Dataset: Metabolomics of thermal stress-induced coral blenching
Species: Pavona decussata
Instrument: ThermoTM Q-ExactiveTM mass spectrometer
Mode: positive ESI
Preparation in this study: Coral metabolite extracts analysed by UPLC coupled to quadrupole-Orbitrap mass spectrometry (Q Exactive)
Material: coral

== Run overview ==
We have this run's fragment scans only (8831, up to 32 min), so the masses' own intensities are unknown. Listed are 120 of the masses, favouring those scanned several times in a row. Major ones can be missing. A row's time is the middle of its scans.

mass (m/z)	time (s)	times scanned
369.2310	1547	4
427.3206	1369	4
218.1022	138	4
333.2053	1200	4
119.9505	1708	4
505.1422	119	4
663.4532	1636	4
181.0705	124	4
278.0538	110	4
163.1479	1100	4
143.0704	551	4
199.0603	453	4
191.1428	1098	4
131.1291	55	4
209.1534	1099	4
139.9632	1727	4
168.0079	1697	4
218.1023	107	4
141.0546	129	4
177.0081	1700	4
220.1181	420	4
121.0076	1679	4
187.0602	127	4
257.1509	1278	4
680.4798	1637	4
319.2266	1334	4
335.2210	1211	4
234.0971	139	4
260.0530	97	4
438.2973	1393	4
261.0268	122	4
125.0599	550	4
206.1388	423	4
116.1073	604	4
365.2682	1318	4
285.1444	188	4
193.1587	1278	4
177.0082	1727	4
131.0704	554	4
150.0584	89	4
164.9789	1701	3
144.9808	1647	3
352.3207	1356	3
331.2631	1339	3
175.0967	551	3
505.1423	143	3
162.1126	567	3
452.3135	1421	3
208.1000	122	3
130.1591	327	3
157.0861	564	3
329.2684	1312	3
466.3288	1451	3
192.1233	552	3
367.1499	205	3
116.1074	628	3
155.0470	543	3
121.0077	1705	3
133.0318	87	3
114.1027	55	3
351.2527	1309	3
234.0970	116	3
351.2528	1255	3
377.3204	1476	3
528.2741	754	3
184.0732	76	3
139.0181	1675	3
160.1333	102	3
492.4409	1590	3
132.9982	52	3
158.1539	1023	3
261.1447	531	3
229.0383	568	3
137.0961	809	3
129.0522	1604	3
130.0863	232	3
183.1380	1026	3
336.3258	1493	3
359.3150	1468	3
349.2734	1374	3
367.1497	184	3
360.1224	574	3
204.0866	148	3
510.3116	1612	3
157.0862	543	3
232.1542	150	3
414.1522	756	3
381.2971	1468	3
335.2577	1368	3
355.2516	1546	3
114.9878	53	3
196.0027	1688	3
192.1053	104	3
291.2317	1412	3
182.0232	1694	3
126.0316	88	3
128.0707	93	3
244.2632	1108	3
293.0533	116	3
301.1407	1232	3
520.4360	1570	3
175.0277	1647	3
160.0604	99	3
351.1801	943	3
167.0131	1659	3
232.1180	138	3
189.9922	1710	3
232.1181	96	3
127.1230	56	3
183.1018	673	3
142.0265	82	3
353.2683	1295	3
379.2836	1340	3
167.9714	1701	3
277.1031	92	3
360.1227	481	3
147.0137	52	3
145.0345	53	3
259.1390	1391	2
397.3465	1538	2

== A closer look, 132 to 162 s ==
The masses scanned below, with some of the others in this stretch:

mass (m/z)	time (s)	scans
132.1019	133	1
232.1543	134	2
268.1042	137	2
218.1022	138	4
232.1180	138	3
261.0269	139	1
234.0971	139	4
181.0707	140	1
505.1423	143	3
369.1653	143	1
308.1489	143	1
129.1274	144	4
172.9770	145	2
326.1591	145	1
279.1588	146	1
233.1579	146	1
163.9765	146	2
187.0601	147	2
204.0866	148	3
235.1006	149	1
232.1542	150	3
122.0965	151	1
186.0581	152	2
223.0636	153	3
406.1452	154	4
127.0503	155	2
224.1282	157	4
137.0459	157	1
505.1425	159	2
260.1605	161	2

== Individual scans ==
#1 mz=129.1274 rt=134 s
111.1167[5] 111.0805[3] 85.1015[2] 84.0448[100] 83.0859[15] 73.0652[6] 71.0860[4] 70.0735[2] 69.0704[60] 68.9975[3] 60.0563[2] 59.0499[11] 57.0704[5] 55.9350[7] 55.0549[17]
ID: C8H17O+; most likely C8H16O as [M+H]+. No structure assigned.
Chance of each structure for C8H16O [M+H]+:
- 10% 1-Octen-3-ol, C=CC(O)CCCCC
- 3% 2,5-dimethylhexanal, CC(C)CCC(C)C=O
- 87% none of these
Annotated peaks:
- 111.1167 = C8H15+ loss of H2O
- 83.0859 = C6H11+ loss of C2H6O
- 73.0652 = C4H9O+ loss of C4H8
- 69.0704 = C5H9+ loss of C3H8O
- 59.0499 = C3H7O+ loss of C5H10
- 57.0704 = C4H9+ loss of C4H8O
- 55.0549 = C4H7+ loss of C4H10O

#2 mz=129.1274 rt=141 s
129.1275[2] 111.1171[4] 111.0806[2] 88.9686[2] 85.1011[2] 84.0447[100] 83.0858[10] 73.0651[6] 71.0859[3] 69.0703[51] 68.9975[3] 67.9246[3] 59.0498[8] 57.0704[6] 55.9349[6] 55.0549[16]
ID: C8H17O+; most likely C8H16O as [M+H]+. No structure assigned. Much of the strong signal is not assigned to this ion.

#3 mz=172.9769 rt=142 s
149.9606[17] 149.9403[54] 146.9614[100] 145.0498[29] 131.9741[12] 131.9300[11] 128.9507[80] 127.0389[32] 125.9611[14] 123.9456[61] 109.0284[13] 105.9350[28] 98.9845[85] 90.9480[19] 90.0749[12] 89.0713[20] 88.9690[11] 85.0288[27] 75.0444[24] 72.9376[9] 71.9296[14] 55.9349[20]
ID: Likely inorganic or metal-containing ion.

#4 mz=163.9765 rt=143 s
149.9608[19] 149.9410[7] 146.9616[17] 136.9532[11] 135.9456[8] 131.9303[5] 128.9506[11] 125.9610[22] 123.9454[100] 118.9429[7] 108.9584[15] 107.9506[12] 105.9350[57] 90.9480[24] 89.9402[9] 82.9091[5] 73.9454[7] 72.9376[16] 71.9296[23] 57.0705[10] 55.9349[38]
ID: Likely inorganic or metal-containing ion.

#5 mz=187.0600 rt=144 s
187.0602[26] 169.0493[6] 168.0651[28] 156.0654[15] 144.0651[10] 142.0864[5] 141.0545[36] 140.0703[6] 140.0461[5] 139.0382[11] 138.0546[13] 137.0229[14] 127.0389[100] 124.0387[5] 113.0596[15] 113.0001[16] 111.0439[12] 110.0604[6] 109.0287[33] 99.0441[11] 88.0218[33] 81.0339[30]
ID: C8H11O5+; most likely C8H10O5 as [M+H]+. No structure assigned.
Annotated peaks:
- 187.0602 = precursor
- 169.0493 = C8H9O4+ loss of H2O
- 141.0545 = C7H9O3+ loss of CH2O2
- 137.0229 = C7H5O3+
- 127.0389 = C6H7O3+ loss of C2H4O2
- 113.0596 = C6H9O2+ loss of C2H2O3
- 111.0439 = C6H7O2+ loss of C2H4O3
- 109.0287 = C6H5O2+ loss of C2H6O3
- 99.0441 = C5H7O2+ loss of C3H4O3
- 81.0339 = C5H5O+

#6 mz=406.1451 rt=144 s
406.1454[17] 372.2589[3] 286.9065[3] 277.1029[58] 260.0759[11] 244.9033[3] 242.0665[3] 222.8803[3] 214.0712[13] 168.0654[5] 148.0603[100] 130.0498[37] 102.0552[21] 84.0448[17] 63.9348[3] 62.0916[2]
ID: [M+H]+ of C15H23N3O10; best candidate, uncertain: H-gamma-Glu-gamma-Glu-Glu-OH, NC(CCC(=O)NC(CCC(=O)NC(CCC(=O)O)C(=O)O)C(=O)O)C(=O)O. Class: Carboxylic acids and derivatives.
Chance of each structure for C15H23N3O10 [M+H]+:
- 56% H-gamma-Glu-gamma-Glu-Glu-OH, NC(CCC(=O)NC(CCC(=O)NC(CCC(=O)O)C(=O)O)C(=O)O)C(=O)O
- 6% H-Glu-Glu-Glu-OH, NC(CCC(=O)O)C(=O)NC(CCC(=O)O)C(=O)NC(CCC(=O)O)C(=O)O
- 5% NC(CCC(=O)NC(CCC(=O)O)C(=O)NC(CCC(=O)O)C(=O)O)C(=O)O
- 3% NC(CCC(=O)O)C(=O)NC(CCC(=O)NC(CCC(=O)O)C(=O)O)C(=O)O
- 30% none of these
Annotated peaks:
- 406.1454 = precursor
- 277.1029 = C10H17N2O7+
- 260.0759 = C10H14NO7+
- 214.0712 = C9H12NO5+
- 168.0654 = C8H10NO3+
- 148.0603 = C5H10NO4+
- 130.0498 = C5H8NO3+
- 102.0552 = C4H8NO2+
- 84.0448 = C4H6NO+

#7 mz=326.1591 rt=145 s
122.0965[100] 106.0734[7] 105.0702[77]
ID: Ion formula probably C16H24NO6+.
Annotated peaks:
- 122.0965 = C8H12N+
- 105.0702 = C8H9+

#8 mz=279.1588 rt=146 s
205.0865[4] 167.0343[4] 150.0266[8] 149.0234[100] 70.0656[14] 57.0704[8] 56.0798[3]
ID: Level 2: Diisobutyl phthalate | C16H22O4 | [M+H]+ | CC(C)COC(=O)c1ccccc1C(=O)OCC(C)C Alternative with the same formula: Dibutyl phthalate (CCCCOC(=O)c1ccccc1C(=O)OCCCC). Belongs to Benzene and substituted derivatives.
Annotated peaks:
- 205.0865 = C12H13O3+ loss of C4H10O
- 167.0343 = C8H7O4+
- 149.0234 = C8H5O3+
- 57.0704 = C4H9+

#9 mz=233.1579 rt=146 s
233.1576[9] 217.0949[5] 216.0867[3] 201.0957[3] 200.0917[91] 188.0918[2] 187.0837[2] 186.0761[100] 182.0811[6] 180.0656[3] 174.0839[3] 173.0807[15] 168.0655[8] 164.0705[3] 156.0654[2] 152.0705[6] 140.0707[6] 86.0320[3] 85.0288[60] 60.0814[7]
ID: Composition C11H22NO4+; not identified further. What was isolated is the M+1 isotope of that ion.

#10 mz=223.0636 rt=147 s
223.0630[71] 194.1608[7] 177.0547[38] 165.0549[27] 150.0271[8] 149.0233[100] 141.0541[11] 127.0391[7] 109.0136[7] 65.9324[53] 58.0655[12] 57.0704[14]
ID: Likely calcium adduct ion: CaC10H15O3+. A better scan would help confirm this.

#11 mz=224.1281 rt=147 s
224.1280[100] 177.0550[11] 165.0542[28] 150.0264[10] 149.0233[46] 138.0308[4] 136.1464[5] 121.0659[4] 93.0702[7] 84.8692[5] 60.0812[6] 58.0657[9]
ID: Ion formula probably C12H18NO3+. The call may need more than this one scan.

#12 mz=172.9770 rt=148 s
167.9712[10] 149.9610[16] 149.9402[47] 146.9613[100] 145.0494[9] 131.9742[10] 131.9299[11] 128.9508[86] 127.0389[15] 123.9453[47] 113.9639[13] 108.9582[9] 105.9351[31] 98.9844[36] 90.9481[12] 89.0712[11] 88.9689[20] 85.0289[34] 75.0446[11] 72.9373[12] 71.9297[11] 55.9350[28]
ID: Likely inorganic or metal-containing ion.

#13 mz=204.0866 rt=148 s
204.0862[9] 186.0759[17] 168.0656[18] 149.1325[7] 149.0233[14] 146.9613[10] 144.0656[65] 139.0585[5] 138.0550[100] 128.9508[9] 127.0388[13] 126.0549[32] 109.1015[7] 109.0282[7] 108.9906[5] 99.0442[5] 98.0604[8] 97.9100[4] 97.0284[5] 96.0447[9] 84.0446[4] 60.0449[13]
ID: Elutes with scan 5, and the two masses fit one molecule, C8H10O5, as [M+H]+ there and [M+NH4]+ here. Without that clue: Likely N-acetylglucosamine, CC(=O)NC1C(O)OC(CO)C(O)C1O or a close isomer (C8H15NO6, [M+H-H2O]+). Class: Organooxygen compounds.
Chance of each structure for C8H15NO6 [M+H-H2O]+:
- 44% N-acetylglucosamine, CC(=O)NC1C(O)OC(CO)C(O)C1O
- 5% N-Acetyl-D-Mannosamine, CC(=O)NC(C=O)C(O)C(O)C(O)CO
- 51% none of these
Annotated peaks:
- 204.0862 = precursor
- 186.0759 = C8H12NO4+ loss of H2O
- 168.0656 = C8H10NO3+ loss of 2 H2O
- 144.0656 = C6H10NO3+ loss of C2H4O2
- 138.0550 = C7H8NO2+
- 127.0388 = C6H7O3+ loss of C2H7NO2
- 126.0549 = C6H8NO2+ loss of C2H6O3
- 109.0282 = C6H5O2+
- 99.0442 = C5H7O2+
- 98.0604 = C5H8NO+
- 97.0284 = C5H5O2+
- 96.0447 = C5H6NO+
- 84.0446 = C4H6NO+
- 60.0449 = C2H6NO+

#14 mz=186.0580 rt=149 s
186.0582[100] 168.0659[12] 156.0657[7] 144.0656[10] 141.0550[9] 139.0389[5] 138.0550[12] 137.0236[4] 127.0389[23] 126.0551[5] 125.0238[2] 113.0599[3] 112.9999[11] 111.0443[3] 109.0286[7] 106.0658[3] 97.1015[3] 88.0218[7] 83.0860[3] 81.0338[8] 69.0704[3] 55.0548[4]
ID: Losses from the precursor: CH4S to 138.0550. Small ions: 138.0550 C7H8NO2+, 126.0551 C6H8NO2+, 113.0599 C6H9O2+, 111.0443 C6H7O2+, 109.0286 C6H5O2+, 106.0658 C7H8N+, 83.0860 C6H11+, 81.0338 C5H5O+, 69.0704 C5H9+, 55.0548 C4H7+.

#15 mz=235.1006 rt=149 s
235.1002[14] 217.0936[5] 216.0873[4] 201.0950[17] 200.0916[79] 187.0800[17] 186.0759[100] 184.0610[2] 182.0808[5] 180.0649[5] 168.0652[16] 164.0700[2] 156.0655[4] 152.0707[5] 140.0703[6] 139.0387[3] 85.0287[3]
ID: C9H16NO6+; most likely C9H15NO6 as [M+H]+. No structure assigned. What was isolated is the M+1 isotope of that ion.

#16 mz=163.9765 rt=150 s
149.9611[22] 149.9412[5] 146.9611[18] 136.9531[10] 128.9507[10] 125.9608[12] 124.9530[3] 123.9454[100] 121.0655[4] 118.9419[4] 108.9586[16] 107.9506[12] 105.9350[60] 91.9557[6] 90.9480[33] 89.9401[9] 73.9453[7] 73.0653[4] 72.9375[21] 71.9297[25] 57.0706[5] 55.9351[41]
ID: Likely inorganic or metal-containing ion.

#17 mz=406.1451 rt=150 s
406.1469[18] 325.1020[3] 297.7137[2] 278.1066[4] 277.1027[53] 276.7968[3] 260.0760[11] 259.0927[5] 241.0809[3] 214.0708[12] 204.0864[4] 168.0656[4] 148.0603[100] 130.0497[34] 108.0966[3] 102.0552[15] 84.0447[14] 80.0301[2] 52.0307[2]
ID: [M+H]+ of C15H23N3O10; best candidate, uncertain: H-gamma-Glu-gamma-Glu-Glu-OH, NC(CCC(=O)NC(CCC(=O)NC(CCC(=O)O)C(=O)O)C(=O)O)C(=O)O. Class: Carboxylic acids and derivatives.
Chance of each structure for C15H23N3O10 [M+H]+:
- 56% H-gamma-Glu-gamma-Glu-Glu-OH, NC(CCC(=O)NC(CCC(=O)NC(CCC(=O)O)C(=O)O)C(=O)O)C(=O)O
- 6% H-Glu-Glu-Glu-OH, NC(CCC(=O)O)C(=O)NC(CCC(=O)O)C(=O)NC(CCC(=O)O)C(=O)O
- 5% NC(CCC(=O)NC(CCC(=O)O)C(=O)NC(CCC(=O)O)C(=O)O)C(=O)O
- 3% NC(CCC(=O)O)C(=O)NC(CCC(=O)NC(CCC(=O)O)C(=O)O)C(=O)O
- 30% none of these
Annotated peaks:
- 406.1469 = precursor
- 277.1027 = C10H17N2O7+
- 260.0760 = C10H14NO7+
- 259.0927 = C10H15N2O6+
- 214.0708 = C9H12NO5+
- 148.0603 = C5H10NO4+
- 130.0497 = C5H8NO3+
- 102.0552 = C4H8NO2+
- 84.0447 = C4H6NO+

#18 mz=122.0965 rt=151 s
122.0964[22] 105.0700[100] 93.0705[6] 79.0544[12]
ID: Composition C8H12N+; not identified further.
Annotated peaks:
- 122.0964 = precursor
- 105.0700 = C8H9+ loss of NH3
- 93.0705 = C7H9+ loss of CH3N
- 79.0544 = C6H7+ loss of C2H5N

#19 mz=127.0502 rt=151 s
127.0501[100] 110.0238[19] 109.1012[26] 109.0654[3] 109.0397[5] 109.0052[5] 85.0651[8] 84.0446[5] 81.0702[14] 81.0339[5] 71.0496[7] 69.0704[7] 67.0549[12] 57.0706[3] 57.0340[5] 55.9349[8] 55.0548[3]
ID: C5H7N2O2+; most likely C5H6N2O2 as [M+H]+. No structure assigned.

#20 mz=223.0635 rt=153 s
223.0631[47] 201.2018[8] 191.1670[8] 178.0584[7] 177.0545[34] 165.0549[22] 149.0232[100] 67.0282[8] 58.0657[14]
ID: Likely calcium adduct ion: CaC10H15O3+. A better scan would help confirm this.

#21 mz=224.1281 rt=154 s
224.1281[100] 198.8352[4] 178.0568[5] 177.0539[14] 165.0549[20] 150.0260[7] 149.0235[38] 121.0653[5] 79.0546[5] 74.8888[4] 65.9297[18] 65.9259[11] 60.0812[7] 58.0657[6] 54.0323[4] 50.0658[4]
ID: Ion formula probably C12H18NO3+. The call may need more than this one scan.

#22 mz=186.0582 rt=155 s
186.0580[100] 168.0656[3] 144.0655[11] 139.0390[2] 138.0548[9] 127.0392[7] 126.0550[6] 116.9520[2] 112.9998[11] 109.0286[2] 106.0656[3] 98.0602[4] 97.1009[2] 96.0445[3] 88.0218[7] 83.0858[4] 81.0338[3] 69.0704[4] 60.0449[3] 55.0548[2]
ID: Losses from the precursor: CH4S to 138.0548. Small ions: 126.0550 C6H8NO2+, 109.0286 C6H5O2+, 106.0656 C7H8N+, 98.0602 C5H8NO+, 96.0445 C5H6NO+, 83.0858 C6H11+, 81.0338 C5H5O+, 69.0704 C5H9+, 60.0449 C2H6NO+, 55.0548 C4H7+.

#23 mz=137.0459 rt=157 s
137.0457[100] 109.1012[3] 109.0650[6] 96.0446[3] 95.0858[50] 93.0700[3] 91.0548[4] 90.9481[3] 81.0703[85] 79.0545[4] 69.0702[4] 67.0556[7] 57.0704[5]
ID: Composition C5H5N4O+; not identified further.

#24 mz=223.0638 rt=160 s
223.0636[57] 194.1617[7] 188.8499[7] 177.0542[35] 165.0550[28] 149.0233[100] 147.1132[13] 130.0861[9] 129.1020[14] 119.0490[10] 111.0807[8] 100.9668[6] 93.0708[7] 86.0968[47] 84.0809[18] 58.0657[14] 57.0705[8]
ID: Small ions: 111.0807 C7H11O+, 84.0809 C5H10N+, 58.0657 C3H8N+, 57.0705 C4H9+. Often a marker: 84.0809 (lysine or pipecolate immonium); isomers are possible.

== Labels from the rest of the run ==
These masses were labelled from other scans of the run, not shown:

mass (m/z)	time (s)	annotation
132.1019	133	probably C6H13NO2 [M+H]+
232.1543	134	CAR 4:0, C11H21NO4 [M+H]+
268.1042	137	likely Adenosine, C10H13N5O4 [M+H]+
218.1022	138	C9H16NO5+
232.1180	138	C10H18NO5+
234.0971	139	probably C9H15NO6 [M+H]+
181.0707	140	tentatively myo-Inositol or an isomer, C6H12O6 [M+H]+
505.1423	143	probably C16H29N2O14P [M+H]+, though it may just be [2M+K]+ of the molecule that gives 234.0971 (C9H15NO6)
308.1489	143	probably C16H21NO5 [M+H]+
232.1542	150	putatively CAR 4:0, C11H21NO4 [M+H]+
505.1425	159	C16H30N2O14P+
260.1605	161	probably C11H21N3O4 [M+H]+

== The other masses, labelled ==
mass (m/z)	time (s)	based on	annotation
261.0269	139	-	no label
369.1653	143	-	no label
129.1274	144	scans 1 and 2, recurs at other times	probably C8H16O [M+H]+ (perhaps background, or a peak's tail)
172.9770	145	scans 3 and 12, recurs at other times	probably an inorganic or metal-containing ion (perhaps background, or a peak's tail)
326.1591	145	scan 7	tentatively C16H24NO6+
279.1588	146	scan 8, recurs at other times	putatively Diisobutyl phthalate or an isomer, C16H22O4 [M+H]+, usually a lab contaminant (perhaps background, or a peak's tail)
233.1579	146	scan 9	perhaps an isotope peak of C11H22NO4+
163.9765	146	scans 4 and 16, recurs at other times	probably an inorganic or metal-containing ion (perhaps background, or a peak's tail)
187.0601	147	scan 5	probably C8H10O5 [M+H]+
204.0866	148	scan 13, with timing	likely N-acetylglucosamine or an isomer, C8H15NO6 [M+H-H2O]+, though it may just be [M+NH4]+ of the molecule that gives 187.0601 (C8H10O5)
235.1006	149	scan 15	perhaps an isotope peak of C9H16NO6+
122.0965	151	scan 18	C8H12N+
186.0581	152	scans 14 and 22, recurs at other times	no label (perhaps background, or a peak's tail)
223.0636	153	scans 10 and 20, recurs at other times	probably a calcium adduct ion (perhaps background, or a peak's tail)
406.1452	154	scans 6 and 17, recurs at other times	tentatively H-gamma-Glu-gamma-Glu-Glu-OH, C15H23N3O10 [M+H]+ (perhaps background, or a peak's tail)
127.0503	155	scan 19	probably C5H6N2O2 [M+H]+
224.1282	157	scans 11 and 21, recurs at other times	tentatively C12H18NO3+ (perhaps background, or a peak's tail)
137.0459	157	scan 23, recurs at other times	probably C5H5N4O+ (perhaps background, or a peak's tail)